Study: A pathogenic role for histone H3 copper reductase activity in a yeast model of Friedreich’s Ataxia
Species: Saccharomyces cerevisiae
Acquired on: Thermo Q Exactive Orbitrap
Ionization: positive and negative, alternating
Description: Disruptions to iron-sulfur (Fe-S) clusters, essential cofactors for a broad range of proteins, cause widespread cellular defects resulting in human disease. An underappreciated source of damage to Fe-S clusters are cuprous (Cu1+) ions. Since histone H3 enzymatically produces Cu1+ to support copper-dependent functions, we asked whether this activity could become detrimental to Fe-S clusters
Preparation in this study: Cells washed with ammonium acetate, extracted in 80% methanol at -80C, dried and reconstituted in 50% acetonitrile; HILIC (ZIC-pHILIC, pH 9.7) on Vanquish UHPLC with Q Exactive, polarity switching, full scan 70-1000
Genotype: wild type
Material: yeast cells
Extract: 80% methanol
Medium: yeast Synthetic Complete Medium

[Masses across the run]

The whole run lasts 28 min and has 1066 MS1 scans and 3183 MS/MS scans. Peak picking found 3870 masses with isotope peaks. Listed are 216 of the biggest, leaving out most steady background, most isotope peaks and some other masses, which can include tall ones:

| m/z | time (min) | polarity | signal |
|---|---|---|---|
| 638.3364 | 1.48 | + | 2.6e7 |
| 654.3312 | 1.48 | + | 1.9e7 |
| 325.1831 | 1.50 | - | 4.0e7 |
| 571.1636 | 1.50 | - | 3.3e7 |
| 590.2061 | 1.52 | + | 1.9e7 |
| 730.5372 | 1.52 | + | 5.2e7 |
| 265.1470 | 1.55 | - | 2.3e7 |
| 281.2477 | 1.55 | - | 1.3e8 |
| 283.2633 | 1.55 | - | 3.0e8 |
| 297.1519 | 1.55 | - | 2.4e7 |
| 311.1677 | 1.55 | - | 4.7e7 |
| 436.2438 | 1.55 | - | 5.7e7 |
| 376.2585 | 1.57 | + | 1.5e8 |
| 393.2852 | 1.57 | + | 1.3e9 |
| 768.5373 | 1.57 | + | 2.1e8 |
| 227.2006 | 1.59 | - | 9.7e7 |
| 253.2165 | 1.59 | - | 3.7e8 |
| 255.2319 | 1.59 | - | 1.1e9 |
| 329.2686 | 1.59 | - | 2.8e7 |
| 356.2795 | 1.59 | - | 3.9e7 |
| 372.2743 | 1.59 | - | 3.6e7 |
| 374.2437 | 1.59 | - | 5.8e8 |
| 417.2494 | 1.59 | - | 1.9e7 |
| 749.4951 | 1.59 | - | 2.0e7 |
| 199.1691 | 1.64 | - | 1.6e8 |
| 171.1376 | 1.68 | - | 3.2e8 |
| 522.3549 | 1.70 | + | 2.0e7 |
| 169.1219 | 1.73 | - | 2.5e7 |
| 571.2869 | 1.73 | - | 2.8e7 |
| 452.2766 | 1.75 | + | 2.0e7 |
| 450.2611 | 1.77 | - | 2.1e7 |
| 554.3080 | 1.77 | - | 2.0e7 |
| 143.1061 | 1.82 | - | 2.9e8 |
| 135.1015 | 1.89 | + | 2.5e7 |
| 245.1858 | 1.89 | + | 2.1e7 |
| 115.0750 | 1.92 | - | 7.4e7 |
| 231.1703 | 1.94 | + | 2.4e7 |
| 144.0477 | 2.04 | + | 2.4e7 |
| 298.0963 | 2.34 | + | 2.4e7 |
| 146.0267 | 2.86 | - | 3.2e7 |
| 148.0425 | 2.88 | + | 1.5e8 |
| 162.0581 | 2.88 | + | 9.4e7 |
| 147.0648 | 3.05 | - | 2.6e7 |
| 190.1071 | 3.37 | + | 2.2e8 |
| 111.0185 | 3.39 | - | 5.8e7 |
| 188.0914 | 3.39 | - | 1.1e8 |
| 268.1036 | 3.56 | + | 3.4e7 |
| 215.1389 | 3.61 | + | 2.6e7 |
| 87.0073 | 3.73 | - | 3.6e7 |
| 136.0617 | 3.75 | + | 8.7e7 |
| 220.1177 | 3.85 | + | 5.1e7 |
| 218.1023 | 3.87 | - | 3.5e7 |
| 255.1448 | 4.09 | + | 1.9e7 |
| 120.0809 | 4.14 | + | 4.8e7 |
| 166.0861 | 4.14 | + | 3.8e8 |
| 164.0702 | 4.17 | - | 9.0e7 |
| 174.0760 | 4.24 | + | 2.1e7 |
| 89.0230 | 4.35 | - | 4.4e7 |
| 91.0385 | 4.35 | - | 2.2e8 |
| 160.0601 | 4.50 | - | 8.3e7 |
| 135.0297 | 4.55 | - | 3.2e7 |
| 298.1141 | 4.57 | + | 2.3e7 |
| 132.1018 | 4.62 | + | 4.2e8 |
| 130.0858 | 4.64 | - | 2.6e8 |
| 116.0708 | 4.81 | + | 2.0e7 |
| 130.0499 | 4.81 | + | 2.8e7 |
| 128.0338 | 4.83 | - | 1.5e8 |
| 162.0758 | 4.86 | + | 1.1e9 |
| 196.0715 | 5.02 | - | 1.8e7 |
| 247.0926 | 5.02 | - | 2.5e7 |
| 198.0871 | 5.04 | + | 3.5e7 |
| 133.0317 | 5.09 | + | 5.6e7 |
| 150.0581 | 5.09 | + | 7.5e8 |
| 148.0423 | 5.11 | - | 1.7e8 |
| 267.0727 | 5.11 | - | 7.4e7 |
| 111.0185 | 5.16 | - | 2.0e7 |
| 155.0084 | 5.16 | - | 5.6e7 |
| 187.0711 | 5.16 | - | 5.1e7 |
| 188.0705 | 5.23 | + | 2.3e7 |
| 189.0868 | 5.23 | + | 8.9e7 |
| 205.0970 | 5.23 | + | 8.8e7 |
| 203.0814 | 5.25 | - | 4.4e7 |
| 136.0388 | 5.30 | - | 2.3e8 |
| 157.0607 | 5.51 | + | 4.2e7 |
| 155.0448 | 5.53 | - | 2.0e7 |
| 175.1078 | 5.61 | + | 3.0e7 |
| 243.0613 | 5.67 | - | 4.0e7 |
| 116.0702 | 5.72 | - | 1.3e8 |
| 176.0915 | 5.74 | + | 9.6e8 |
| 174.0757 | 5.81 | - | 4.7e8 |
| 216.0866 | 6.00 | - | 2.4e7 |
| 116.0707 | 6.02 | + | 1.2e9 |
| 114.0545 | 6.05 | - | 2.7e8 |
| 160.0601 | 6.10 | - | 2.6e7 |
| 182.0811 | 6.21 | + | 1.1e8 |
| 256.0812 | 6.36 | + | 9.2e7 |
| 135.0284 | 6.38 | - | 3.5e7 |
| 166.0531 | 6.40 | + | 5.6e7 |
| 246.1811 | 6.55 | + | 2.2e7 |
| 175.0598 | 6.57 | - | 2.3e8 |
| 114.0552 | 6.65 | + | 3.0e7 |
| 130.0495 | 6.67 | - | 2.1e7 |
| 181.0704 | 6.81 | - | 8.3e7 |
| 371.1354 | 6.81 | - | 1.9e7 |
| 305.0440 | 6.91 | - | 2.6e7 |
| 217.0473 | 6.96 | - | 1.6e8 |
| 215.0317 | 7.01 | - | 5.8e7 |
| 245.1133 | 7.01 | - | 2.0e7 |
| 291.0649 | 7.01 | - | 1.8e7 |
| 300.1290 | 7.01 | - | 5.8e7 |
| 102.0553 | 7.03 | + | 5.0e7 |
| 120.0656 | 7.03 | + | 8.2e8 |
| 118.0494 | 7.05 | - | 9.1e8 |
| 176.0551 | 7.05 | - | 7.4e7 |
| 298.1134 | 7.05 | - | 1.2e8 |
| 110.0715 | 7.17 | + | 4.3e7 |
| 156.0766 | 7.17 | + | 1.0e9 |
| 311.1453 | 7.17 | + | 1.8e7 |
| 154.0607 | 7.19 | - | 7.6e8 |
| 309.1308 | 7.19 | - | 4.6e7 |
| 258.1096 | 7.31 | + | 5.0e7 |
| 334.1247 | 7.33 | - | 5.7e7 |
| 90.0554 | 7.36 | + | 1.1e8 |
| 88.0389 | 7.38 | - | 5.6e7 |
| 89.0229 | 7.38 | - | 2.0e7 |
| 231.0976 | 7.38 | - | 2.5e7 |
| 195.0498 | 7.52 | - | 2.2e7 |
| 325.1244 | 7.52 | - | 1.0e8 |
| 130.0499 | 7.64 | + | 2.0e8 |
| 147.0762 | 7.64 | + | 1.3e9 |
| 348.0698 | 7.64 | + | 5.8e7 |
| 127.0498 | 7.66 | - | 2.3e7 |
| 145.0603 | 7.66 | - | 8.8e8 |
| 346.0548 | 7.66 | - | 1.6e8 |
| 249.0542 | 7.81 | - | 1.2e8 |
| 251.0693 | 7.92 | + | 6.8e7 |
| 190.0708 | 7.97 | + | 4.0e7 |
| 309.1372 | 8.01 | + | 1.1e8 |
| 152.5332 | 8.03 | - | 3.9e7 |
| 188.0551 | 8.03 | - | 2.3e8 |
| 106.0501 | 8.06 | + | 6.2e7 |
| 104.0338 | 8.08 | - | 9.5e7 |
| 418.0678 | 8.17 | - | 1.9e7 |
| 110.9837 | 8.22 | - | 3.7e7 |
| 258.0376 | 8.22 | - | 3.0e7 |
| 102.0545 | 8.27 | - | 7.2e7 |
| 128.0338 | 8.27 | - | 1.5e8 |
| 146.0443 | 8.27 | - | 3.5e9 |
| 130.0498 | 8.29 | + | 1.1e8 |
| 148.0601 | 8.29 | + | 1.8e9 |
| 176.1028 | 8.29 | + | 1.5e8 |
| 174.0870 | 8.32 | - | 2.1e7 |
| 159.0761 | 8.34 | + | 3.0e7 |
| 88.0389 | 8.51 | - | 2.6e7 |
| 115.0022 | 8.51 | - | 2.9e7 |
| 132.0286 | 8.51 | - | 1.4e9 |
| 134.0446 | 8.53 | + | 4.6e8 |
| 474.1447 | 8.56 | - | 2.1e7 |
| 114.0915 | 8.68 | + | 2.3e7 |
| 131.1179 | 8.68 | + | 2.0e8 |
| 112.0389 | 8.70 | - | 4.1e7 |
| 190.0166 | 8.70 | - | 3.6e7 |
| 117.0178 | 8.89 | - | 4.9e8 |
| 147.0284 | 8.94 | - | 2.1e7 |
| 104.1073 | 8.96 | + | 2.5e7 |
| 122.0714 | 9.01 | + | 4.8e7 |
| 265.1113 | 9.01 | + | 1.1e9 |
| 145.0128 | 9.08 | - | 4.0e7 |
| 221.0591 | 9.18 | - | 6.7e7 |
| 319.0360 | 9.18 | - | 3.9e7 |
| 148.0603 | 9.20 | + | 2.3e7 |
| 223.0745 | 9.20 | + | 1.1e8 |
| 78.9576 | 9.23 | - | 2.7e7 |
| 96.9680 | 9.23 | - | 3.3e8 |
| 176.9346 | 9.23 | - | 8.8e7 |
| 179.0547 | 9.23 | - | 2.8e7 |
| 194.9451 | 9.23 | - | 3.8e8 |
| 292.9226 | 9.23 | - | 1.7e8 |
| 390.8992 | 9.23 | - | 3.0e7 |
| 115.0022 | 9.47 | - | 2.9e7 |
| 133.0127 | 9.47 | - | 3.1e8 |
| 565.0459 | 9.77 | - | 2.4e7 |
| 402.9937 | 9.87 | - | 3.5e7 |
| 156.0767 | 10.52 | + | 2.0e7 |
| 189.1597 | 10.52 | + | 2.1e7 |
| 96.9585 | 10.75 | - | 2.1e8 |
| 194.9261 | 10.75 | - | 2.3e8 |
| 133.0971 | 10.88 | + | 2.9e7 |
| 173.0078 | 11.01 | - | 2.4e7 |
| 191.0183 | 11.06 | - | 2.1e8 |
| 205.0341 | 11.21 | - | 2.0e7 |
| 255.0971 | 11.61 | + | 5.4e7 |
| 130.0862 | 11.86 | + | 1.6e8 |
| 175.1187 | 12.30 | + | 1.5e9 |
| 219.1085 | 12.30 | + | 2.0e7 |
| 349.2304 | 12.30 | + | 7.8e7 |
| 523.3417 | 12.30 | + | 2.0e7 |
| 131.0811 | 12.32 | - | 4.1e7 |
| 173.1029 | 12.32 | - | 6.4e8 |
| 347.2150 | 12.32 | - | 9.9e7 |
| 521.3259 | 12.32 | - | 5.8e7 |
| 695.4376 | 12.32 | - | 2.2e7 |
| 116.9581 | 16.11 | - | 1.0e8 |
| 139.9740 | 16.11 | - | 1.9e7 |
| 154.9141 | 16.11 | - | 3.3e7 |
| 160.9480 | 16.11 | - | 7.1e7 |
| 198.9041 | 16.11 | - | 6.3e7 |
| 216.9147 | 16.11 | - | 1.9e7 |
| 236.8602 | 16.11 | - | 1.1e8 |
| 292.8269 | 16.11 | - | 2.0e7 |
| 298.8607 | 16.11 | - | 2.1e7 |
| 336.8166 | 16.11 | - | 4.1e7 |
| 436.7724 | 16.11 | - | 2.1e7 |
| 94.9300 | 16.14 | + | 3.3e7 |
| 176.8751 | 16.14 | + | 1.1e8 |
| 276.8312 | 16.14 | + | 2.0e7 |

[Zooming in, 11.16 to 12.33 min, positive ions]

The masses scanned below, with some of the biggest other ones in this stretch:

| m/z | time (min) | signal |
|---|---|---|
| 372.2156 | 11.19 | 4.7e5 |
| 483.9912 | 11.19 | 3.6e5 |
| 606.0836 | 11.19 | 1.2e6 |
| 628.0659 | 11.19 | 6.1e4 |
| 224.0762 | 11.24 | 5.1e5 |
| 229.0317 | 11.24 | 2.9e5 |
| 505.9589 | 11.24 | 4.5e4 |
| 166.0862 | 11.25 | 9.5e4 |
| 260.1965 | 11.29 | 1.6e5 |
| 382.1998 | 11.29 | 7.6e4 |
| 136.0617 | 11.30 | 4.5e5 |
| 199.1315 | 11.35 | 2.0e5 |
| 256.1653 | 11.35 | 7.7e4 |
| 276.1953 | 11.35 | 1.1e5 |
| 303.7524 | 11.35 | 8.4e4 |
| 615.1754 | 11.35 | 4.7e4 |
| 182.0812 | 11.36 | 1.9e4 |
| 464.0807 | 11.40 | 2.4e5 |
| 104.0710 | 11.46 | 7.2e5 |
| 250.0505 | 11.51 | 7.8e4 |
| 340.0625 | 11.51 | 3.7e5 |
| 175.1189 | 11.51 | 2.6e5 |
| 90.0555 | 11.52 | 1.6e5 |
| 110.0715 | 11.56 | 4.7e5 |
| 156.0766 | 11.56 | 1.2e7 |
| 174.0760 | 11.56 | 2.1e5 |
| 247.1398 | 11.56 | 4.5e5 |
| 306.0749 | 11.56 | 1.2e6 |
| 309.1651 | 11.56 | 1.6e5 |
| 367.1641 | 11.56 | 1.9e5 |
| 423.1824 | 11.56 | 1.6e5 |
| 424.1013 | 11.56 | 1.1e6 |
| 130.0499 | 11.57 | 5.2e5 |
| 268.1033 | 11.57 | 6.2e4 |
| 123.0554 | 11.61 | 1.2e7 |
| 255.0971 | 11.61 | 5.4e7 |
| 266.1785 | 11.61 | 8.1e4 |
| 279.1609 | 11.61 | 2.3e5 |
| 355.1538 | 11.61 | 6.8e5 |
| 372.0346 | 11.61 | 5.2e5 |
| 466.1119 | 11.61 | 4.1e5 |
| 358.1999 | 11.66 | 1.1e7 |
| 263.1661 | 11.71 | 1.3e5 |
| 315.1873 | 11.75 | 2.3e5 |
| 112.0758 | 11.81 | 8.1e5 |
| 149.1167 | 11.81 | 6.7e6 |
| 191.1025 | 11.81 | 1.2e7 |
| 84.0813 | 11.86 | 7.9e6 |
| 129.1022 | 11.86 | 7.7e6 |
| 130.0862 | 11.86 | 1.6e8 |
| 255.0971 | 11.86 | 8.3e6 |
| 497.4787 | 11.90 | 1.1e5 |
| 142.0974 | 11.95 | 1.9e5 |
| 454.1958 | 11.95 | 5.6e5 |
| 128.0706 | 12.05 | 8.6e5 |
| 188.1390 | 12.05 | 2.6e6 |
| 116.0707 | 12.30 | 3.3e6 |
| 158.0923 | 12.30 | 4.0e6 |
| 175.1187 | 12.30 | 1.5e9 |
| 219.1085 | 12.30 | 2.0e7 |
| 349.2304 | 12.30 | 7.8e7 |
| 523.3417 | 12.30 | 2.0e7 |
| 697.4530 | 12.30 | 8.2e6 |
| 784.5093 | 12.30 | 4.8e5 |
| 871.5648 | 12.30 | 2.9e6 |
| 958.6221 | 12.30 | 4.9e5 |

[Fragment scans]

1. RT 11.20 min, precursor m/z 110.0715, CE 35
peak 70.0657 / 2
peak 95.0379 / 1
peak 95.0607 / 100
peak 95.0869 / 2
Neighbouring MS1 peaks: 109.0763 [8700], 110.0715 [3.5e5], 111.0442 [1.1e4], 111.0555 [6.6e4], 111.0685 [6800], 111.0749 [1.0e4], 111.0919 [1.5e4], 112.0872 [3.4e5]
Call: The ion is C5H8N3+. A better scan would help confirm this.

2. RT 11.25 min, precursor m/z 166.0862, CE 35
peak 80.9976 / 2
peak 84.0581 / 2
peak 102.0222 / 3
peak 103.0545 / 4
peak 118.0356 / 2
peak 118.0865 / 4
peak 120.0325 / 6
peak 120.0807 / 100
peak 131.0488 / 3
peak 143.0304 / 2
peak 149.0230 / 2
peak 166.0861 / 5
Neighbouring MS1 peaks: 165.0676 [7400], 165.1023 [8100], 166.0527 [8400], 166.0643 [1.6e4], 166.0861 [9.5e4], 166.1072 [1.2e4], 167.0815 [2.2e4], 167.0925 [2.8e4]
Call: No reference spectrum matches. No confident formula. Neutral losses: CH2O2 to 120.0807. Low-mass fragments fit 120.0807 C8H10N+.

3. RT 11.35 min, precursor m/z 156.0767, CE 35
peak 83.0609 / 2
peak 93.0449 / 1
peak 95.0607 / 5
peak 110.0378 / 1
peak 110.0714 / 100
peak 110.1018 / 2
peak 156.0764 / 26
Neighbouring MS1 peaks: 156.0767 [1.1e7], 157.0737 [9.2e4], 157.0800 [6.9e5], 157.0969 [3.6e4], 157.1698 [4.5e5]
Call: [M+H]+ of C6H9N3O2; probably histidine, NC(Cc1c[nH]cn1)C(=O)O or a near isomer.
Peaks: 156.0764 = precursor; 110.0714 = C5H8N3+ (loss of CH2O2); 95.0607 = C5H7N2+ (loss of CH3NO2)
Possible structures for C6H9N3O2 [M+H]+ (probability): histidine, NC(Cc1c[nH]cn1)C(=O)O: 0.45; other: 0.55

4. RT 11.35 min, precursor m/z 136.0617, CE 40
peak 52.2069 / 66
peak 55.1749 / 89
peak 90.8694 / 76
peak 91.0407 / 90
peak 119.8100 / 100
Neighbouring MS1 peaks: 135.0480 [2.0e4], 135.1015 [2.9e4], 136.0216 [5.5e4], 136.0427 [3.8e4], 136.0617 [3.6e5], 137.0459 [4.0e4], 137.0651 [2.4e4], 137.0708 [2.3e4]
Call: Ion formula probably C5H6N5+. A better scan would help confirm this. Some main peaks are unassigned, so the spectrum may be mixed.

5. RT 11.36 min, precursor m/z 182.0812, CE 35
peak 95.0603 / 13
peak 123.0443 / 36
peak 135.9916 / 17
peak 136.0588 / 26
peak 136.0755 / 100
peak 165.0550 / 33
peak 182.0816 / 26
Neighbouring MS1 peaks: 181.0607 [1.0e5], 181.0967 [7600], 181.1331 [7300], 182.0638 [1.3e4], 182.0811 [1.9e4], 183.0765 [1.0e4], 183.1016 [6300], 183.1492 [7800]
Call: [M+H]+ of C9H11NO3; a weak lead is Tyrosine, NC(Cc1ccc(O)cc1)C(=O)O or something close to it.
Peaks: 182.0816 = precursor; 165.0550 = C9H9O3+ (loss of NH3); 136.0755 = C8H10NO+ (loss of CH2O2); 123.0443 = C7H7O2+ (loss of C2H5NO)
Possible structures for C9H11NO3 [M+H]+ (probability): Tyrosine, NC(Cc1ccc(O)cc1)C(=O)O: 0.36; 2-[(2-hydroxyphenyl)methylamino]acetic acid, O=C(O)CNCc1ccccc1O: 0.04; other: 0.60

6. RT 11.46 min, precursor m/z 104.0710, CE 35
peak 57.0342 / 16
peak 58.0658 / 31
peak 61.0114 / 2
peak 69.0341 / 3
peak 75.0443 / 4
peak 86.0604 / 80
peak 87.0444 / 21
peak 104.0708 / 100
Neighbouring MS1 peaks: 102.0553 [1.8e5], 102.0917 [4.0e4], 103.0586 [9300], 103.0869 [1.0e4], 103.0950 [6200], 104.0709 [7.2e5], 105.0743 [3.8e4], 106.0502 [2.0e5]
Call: [M+H]+ of C4H9NO2; a weak lead is 3-aminoisobutanoic acid, CC(CN)C(=O)O or something close to it.
Peaks: 104.0708 = precursor; 87.0444 = C4H7O2+ (loss of NH3); 86.0604 = C4H8NO+ (loss of H2O); 75.0443 = C3H7O2+ (loss of CH3N); 69.0341 = C4H5O+ (loss of H2O + NH3); 58.0658 = C3H8N+ (loss of CH2O2); 57.0342 = C3H5O+ (loss of CH5NO)
Possible structures for C4H9NO2 [M+H]+ (probability): 3-aminoisobutanoic acid, CC(CN)C(=O)O: 0.39; other: 0.61

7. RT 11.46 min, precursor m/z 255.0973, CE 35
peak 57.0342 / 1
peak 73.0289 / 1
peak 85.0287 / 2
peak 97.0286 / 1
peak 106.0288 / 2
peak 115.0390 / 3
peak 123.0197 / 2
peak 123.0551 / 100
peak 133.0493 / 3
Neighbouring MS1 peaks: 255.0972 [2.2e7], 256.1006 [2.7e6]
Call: [M]+ of Nicotinamide riboside (C11H15N2O5); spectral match. NC(=O)c1ccc[n+](C2OC(CO)C(O)C2O)c1.
Peaks: 133.0493 = C5H9O4+ from *C1OC(CO)C(O)C1O; 123.0551 = C6H7N2O+ (loss of C5H8O4); 115.0390 = C5H7O3+ (loss of C6H8N2O2); 106.0288 = C6H4NO+ (loss of C5H11NO4); 97.0286 = C5H5O2+ (loss of C6H10N2O3); 85.0287 = C4H5O2+ (loss of C7H10N2O3); 73.0289 = C3H5O2+ (loss of C8H10N2O3); 57.0342 = C3H5O+ (loss of C8H10N2O4)

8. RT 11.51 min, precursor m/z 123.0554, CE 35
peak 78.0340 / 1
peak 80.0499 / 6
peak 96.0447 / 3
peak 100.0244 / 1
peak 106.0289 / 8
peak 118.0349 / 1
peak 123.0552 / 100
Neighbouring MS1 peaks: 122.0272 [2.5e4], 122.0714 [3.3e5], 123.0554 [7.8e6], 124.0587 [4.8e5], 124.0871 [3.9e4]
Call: Appears at about the same time as scan 7, whose fragments include this mass, so it may be a piece formed before the scan. Without that clue: The ion is C6H7N2O+. Class: Pyridines and derivatives.
Peaks: 123.0552 = precursor; 106.0289 = C6H4NO+ (loss of NH3); 96.0447 = C5H6NO+ (loss of HCN); 80.0499 = C5H6N+ (loss of HNCO); 78.0340 = C5H4N+ (loss of CH3NO)

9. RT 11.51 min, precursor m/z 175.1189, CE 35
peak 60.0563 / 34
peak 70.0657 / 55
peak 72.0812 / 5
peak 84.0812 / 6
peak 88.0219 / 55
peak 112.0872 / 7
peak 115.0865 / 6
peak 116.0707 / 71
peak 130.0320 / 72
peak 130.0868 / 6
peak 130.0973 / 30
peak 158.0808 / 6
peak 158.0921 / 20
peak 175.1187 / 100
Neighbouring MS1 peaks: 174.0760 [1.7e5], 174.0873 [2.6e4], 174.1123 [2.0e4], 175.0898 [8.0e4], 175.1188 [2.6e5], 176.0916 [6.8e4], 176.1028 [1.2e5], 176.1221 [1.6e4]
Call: The ion is C6H15N4O2+.
Peaks: 175.1187 = precursor; 158.0921 = C6H12N3O2+ (loss of NH3); 130.0973 = C5H12N3O+ (loss of CH3NO); 116.0707 = C5H10NO2+ (loss of CH5N3); 115.0865 = C5H11N2O+ (loss of CH4N2O); 112.0872 = C5H10N3+ (loss of CH5NO2); 84.0812 = C5H10N+ (loss of CH5N3O2); 72.0812 = C4H10N+ (loss of C2H5N3O2); 70.0657 = C4H8N+ (loss of C2H7N3O2)

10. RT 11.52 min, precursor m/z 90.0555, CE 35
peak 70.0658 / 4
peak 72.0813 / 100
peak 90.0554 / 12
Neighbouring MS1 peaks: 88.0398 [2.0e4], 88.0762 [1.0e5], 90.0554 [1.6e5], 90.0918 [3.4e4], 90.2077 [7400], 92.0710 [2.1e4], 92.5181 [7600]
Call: The ion is C3H8NO2+. Some main peaks are unassigned, so the spectrum may be mixed.

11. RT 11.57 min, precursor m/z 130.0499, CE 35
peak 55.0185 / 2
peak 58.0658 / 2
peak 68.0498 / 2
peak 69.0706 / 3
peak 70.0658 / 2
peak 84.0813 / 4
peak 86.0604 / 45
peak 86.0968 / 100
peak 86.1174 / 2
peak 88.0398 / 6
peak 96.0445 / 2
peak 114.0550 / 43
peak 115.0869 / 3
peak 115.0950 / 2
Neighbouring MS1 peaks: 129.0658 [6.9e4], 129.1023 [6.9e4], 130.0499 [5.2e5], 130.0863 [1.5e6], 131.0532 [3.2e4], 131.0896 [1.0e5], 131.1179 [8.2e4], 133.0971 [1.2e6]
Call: Ion formula probably C5H8NO3+. Some main peaks are unassigned, so the spectrum may be mixed. The spectrum may be mixed.

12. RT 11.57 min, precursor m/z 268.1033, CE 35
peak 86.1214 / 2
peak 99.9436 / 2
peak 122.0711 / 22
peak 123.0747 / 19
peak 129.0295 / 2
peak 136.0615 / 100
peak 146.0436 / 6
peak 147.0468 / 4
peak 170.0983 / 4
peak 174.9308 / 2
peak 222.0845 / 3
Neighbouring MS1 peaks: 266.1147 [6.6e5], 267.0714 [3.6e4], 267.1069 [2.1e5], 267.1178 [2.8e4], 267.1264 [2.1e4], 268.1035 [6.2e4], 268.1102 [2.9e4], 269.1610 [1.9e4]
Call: [M+H]+ of C10H13N5O4; a weak lead is Adenosine, Nc1ncnc2c1ncn2C1OC(CO)C(O)C1O or something close to it.
Peaks: 136.0615 = C5H6N5+ (loss of C5H8O4); 122.0711 = C6H8N3+ (loss of C4H6N2O4)
Possible structures for C10H13N5O4 [M+H]+ (probability): Adenosine, Nc1ncnc2c1ncn2C1OC(CO)C(O)C1O: 0.18; other: 0.82

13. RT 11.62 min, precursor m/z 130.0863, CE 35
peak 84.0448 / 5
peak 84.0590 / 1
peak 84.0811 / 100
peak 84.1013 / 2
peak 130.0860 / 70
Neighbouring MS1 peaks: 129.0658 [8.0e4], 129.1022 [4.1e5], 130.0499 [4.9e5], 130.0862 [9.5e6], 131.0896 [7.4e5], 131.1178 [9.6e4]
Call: C6H12NO2+; most likely C6H11NO2 as [M+H]+. No structure assigned.
Peaks: 130.0860 = precursor; 84.0811 = C5H10N+ (loss of CH2O2); 84.0448 = C4H6NO+ (loss of C2H6O)
Possible structures for C6H11NO2 [M+H]+ (probability): cycloleucine, NC1(C(=O)O)CCCC1: 0.32; other: 0.68

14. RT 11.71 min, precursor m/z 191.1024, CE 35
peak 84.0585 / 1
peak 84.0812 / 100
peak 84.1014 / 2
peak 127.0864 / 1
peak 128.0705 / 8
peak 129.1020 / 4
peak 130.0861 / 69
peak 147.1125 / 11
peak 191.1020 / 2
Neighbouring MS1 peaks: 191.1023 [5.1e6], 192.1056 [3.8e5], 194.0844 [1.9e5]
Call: The ion is C7H15N2O4+.
Peaks: 191.1020 = precursor; 147.1125 = C6H15N2O2+ (loss of CO2); 130.0861 = C6H12NO2+ (loss of CH3NO2); 128.0705 = C6H10NO2+ (loss of CH5NO2); 84.0812 = C5H10N+ (loss of C2H5NO4)
Possible structures for C7H14N2O4 [M+H]+ (probability): 6-amino-2-(carboxyamino)hexanoic acid, NCCCCC(NC(=O)O)C(=O)O: 0.24; Lysine Nz-Carboxylic Acid, NC(CCCCNC(=O)O)C(=O)O: 0.13; other: 0.63

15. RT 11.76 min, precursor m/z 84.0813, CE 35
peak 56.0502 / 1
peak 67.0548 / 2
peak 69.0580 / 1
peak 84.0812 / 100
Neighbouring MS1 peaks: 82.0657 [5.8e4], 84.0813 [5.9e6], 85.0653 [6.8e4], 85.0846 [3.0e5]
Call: Elutes with scan 13, whose fragments include this mass, so it may be a piece broken off in the ion source. From this scan alone: C5H10N+; most likely C5H9N as [M+H]+. No structure assigned.
Peaks: 84.0812 = precursor; 67.0548 = C5H7+ (loss of NH3); 56.0502 = C3H6N+ (loss of C2H4)

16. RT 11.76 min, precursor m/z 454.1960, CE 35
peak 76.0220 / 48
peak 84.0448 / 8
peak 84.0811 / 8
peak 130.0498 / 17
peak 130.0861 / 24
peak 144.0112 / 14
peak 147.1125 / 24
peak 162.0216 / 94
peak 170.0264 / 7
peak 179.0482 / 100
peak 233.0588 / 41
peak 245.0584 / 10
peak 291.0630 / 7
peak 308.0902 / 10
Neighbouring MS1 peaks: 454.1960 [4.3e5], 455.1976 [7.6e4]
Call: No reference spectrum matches. No confident formula. Low-mass fragments fit 130.0498 C5H8NO3+, 84.0811 C5H10N+, 84.0448 C4H6NO+.

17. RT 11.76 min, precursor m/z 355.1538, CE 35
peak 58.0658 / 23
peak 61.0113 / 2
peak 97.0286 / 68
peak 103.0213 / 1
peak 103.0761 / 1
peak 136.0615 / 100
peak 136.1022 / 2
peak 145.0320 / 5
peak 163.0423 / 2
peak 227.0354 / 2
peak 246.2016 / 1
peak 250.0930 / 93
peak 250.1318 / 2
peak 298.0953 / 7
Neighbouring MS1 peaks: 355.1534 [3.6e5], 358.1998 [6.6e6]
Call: [M]+ of C14H23N6O3S, probably S-Adenosylmethioninamine, C[S+](CCCN)CC1OC(n2cnc3c(N)ncnc32)C(O)C1O.
Peaks: 298.0953 = C11H16N5O3S+ (loss of C3H7N); 250.0930 = C10H12N5O3+ from *CC1OC(n2cnc3c(N)ncnc32)C(O)C1O; 145.0320 = C6H9O2S+; 136.0615 = C5H6N5+ protonated adenine; 97.0286 = C5H5O2+; 58.0658 = C3H8N+
Possible structures for C14H23N6O3S [M]+ (probability): S-Adenosylmethioninamine, C[S+](CCCN)CC1OC(n2cnc3c(N)ncnc32)C(O)C1O: 0.80; other: 0.20

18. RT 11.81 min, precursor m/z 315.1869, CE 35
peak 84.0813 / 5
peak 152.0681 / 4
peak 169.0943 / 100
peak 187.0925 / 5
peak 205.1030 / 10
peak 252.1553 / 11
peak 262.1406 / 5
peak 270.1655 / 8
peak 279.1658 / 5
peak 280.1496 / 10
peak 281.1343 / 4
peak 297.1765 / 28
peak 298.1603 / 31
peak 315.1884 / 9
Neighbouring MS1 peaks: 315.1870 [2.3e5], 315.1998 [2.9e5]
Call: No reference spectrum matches. Formula candidates: C13H28N2NaO5+, score 0.20. Neutral losses: NH3 to 298.1603. The spectrum may be mixed.

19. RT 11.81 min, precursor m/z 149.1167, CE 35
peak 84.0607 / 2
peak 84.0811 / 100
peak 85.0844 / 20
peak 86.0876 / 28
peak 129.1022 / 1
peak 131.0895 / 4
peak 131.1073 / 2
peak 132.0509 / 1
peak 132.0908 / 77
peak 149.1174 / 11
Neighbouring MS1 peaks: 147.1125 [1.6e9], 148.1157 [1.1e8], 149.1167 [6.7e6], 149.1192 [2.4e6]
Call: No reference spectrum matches. No confident formula. Neutral losses: NH3 to 132.0908. Low-mass fragments fit 84.0811 C5H10N+.

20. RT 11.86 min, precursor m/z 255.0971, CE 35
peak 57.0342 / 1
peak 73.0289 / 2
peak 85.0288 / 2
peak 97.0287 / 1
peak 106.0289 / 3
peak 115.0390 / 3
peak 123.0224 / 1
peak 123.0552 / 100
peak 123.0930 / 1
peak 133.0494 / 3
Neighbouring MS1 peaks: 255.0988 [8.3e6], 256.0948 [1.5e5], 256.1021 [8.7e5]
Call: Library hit: Nicotinamide riboside; C11H15N2O5; [M]+; OC1C(CO)OC([n+]2cccc(C(N)=O)c2)C1O.
Peaks: 133.0494 = C5H9O4+ from *C1OC(CO)C(O)C1O; 123.0552 = C6H7N2O+ (loss of C5H8O4); 115.0390 = C5H7O3+ (loss of C6H8N2O2); 106.0289 = C6H4NO+ (loss of C5H11NO4); 97.0287 = C5H5O2+ (loss of C6H10N2O3); 85.0288 = C4H5O2+ (loss of C7H10N2O3); 73.0289 = C3H5O2+ (loss of C8H10N2O3); 57.0342 = C3H5O+ (loss of C8H10N2O4)

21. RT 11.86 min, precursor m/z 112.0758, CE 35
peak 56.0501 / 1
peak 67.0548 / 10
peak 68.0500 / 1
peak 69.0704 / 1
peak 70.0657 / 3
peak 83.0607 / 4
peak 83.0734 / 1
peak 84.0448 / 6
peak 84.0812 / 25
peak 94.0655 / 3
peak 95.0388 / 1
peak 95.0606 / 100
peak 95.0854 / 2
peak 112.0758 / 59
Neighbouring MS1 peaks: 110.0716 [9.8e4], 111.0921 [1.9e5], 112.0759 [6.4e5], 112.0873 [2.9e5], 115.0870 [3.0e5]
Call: C6H10NO+; most likely C6H9NO as [M+H]+. No structure assigned.

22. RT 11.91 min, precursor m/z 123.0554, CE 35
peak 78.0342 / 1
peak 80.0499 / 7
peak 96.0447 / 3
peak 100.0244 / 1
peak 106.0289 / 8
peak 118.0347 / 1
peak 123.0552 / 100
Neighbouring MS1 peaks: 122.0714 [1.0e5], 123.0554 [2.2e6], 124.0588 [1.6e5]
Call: This mass peaks at the same time as that of scan 7, whose fragments include this mass, so it may be a piece broken off in the ion source. From this scan alone: The ion is C6H7N2O+.
Peaks: 123.0552 = precursor; 106.0289 = C6H4NO+ (loss of NH3); 96.0447 = C5H6NO+ (loss of HCN); 80.0499 = C5H6N+ (loss of HNCO); 78.0342 = C5H4N+ (loss of CH3NO)

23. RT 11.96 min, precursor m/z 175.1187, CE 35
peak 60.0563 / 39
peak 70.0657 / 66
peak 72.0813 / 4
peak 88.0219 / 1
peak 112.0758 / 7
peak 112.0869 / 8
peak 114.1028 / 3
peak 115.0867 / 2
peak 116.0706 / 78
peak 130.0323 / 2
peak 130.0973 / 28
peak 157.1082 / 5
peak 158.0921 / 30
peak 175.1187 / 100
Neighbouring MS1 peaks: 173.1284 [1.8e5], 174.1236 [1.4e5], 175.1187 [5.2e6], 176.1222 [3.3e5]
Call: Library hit: Arginine; C6H14N4O2; [M+H]+; N=C(N)NCCCC(N)C(=O)O.
Peaks: 175.1187 = precursor; 158.0921 = C6H12N3O2+ (loss of NH3); 157.1082 = C6H13N4O+ (loss of H2O); 130.0973 = C5H12N3O+ (loss of CH3NO); 116.0706 = C5H10NO2+ from *CCCC(N)C(=O)O; 115.0867 = C5H11N2O+ (loss of CH4N2O); 114.1028 = C5H12N3+ (loss of CH3NO2); 112.0869 = C5H10N3+ (loss of CH5NO2); 72.0813 = C4H10N+ (loss of C2H5N3O2); 70.0657 = C4H8N+ (loss of C2H7N3O2)

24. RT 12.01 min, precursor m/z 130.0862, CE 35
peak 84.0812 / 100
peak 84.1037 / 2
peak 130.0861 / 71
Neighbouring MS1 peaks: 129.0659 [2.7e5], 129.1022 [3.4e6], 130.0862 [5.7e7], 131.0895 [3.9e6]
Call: C6H12NO2+; most likely C6H11NO2 as [M+H]+. No structure assigned.
Peaks: 130.0861 = precursor; 84.0812 = C5H10N+ (loss of CH2O2)

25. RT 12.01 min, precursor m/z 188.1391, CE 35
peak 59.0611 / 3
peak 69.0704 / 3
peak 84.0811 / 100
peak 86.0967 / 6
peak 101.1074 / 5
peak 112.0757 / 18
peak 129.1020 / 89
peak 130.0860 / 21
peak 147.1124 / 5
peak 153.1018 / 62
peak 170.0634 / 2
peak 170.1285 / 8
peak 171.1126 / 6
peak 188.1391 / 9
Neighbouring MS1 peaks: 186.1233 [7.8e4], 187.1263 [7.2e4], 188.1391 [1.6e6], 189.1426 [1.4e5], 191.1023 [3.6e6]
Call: C8H18N3O2+; most likely C8H17N3O2 as [M+H]+. No structure assigned.
Peaks: 188.1391 = precursor; 171.1126 = C8H15N2O2+ (loss of NH3); 170.1285 = C8H16N3O+ (loss of H2O); 153.1018 = C8H13N2O+ (loss of H2O + NH3); 147.1124 = C6H15N2O2+ (loss of C2H3N); 130.0860 = C6H12NO2+ (loss of C2H6N2); 129.1020 = C6H13N2O+ (loss of C2H5NO); 112.0757 = C6H10NO+ (loss of C2H8N2O); 101.1074 = C5H13N2+ (loss of C3H5NO2); 86.0967 = C5H12N+ (loss of C3H6N2O2); 84.0811 = C5H10N+ (loss of C3H8N2O2)
Possible structures for C8H17N3O2 [M+H]+ (probability): 6-amino-2-(1-aminoethylideneamino)hexanoic acid, CC(N)=NC(CCCCN)C(=O)O: 0.06; NIL, CC(=N)NCCCCC(N)C(=O)O: 0.06; 6-Amino-2-(2-iminoethylamino)hexanoic Acid, N=CCNC(CCCCN)C(=O)O: 0.06; other: 0.82

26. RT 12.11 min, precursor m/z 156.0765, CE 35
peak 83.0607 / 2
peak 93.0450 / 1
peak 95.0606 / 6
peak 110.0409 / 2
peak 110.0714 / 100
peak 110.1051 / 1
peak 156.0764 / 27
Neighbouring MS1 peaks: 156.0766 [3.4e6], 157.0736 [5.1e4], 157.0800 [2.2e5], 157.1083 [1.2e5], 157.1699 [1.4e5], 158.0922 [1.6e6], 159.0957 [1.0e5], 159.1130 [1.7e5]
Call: [M+H]+ of C6H9N3O2; probably histidine, NC(Cc1c[nH]cn1)C(=O)O or a near isomer.
Peaks: 156.0764 = precursor; 110.0714 = C5H8N3+ (loss of CH2O2); 95.0606 = C5H7N2+ (loss of CH3NO2)
Possible structures for C6H9N3O2 [M+H]+ (probability): histidine, NC(Cc1c[nH]cn1)C(=O)O: 0.45; other: 0.55

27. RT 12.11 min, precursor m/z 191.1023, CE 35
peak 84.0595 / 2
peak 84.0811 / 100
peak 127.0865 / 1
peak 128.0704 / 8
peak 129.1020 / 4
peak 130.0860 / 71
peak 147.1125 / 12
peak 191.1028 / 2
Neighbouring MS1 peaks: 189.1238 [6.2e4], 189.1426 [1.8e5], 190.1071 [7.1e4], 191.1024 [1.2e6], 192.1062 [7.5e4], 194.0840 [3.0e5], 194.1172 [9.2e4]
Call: The ion is C7H15N2O4+.
Peaks: 191.1028 = precursor; 147.1125 = C6H15N2O2+ (loss of CO2); 130.0860 = C6H12NO2+ (loss of CH3NO2); 129.1020 = C6H13N2O+ (loss of CH2O3); 128.0704 = C6H10NO2+ (loss of CH5NO2); 84.0811 = C5H10N+ (loss of C2H5NO4)
Possible structures for C7H14N2O4 [M+H]+ (probability): 6-amino-2-(carboxyamino)hexanoic acid, NCCCCC(NC(=O)O)C(=O)O: 0.24; Lysine Nz-Carboxylic Acid, NC(CCCCNC(=O)O)C(=O)O: 0.13; other: 0.63

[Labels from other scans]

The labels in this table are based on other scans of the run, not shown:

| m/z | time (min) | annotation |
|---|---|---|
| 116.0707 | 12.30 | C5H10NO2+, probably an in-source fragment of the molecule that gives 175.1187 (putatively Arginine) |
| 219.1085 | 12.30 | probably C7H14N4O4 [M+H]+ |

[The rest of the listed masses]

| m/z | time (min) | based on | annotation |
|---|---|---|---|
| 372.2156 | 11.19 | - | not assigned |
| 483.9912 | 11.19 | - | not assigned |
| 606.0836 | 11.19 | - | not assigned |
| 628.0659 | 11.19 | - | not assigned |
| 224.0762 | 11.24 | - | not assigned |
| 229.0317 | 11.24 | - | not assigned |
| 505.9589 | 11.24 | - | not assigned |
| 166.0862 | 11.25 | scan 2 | not assigned |
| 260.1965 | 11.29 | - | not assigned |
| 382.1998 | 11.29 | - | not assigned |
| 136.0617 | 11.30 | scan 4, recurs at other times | tentatively C5H6N5+ (the spectrum may be mixed) (perhaps background, or a peak's tail) |
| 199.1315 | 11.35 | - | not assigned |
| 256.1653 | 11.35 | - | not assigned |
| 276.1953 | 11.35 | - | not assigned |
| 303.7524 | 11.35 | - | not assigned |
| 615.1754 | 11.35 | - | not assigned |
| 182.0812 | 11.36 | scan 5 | tentatively Tyrosine or an isomer, C9H11NO3 [M+H]+ |
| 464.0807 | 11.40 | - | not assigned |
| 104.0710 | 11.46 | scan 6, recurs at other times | tentatively 3-aminoisobutanoic acid or an isomer, C4H9NO2 [M+H]+ (perhaps background, or a peak's tail) |
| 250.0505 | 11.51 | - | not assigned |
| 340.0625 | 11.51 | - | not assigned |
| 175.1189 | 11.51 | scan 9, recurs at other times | C6H15N4O2+ (perhaps background, or a peak's tail) |
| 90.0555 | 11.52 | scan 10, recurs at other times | probably C3H8NO2+ (the spectrum may be mixed) (perhaps background, or a peak's tail) |
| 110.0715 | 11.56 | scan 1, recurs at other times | probably C5H8N3+ (perhaps background, or a peak's tail) |
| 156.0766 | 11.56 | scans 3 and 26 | likely histidine or an isomer, C6H9N3O2 [M+H]+ |
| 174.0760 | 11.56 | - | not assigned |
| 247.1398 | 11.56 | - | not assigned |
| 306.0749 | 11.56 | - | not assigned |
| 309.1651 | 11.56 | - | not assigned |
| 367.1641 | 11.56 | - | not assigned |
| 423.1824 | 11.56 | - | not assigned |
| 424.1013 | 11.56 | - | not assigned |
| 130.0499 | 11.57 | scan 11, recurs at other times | tentatively C5H8NO3+ (the spectrum may be mixed) (perhaps background, or a peak's tail) |
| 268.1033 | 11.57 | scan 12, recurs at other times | tentatively Adenosine or an isomer, C10H13N5O4 [M+H]+ (perhaps background, or a peak's tail) |
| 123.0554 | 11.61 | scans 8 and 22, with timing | C6H7N2O+, probably an in-source fragment of the molecule that gives 255.0971 (putatively Nicotinamide riboside) |
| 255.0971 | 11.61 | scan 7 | putatively Nicotinamide riboside, C11H15N2O5 [M]+ |
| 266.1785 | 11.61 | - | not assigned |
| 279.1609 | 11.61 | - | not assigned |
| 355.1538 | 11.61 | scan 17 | likely S-Adenosylmethioninamine, C14H23N6O3S [M]+ |
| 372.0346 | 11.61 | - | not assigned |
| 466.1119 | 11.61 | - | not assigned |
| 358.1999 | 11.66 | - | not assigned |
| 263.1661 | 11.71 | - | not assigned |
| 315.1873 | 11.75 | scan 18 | not assigned |
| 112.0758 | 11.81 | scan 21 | probably C6H9NO [M+H]+ |
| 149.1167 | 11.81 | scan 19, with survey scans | probably an isotope peak of 147.1125 |
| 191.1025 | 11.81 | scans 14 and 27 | C7H15N2O4+ |
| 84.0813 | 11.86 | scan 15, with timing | C5H10N+, probably an in-source fragment of the molecule that gives 130.0862 (C6H11NO2) |
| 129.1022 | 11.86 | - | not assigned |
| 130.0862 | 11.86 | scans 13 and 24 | probably C6H11NO2 [M+H]+ |
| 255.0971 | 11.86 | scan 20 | putatively Nicotinamide riboside, C11H15N2O5 [M]+ |
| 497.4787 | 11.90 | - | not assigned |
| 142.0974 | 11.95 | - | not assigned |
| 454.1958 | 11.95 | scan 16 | not assigned |
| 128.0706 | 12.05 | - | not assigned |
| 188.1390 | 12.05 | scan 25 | probably C8H17N3O2 [M+H]+ |
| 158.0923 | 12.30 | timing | probably [M+H-NH3]+ of the molecule that gives 175.1187 (putatively Arginine) |
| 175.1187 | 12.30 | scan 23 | putatively Arginine, C6H14N4O2 [M+H]+ |
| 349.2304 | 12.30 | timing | probably [2M+H]+ of the molecule that gives 175.1187 (putatively Arginine) |
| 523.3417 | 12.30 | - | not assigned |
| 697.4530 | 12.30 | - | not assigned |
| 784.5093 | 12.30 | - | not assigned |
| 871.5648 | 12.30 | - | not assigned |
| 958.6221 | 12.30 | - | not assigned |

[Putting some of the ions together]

- At 11.61 min, 2 masses probably come from one molecule, putatively Nicotinamide riboside (C11H15N2O5): 255.0971 [M]+ and 123.0554 fragment.
- At 11.86 min, 2 masses probably come from one molecule, C6H11NO2: 130.0862 [M+H]+ and 84.0813 fragment.
- At 12.30 min, 4 masses probably come from one molecule, putatively Arginine (C6H14N4O2): 175.1187 [M+H]+, 349.2304 [2M+H]+, 158.0923 [M+H-NH3]+ and 116.0707 fragment.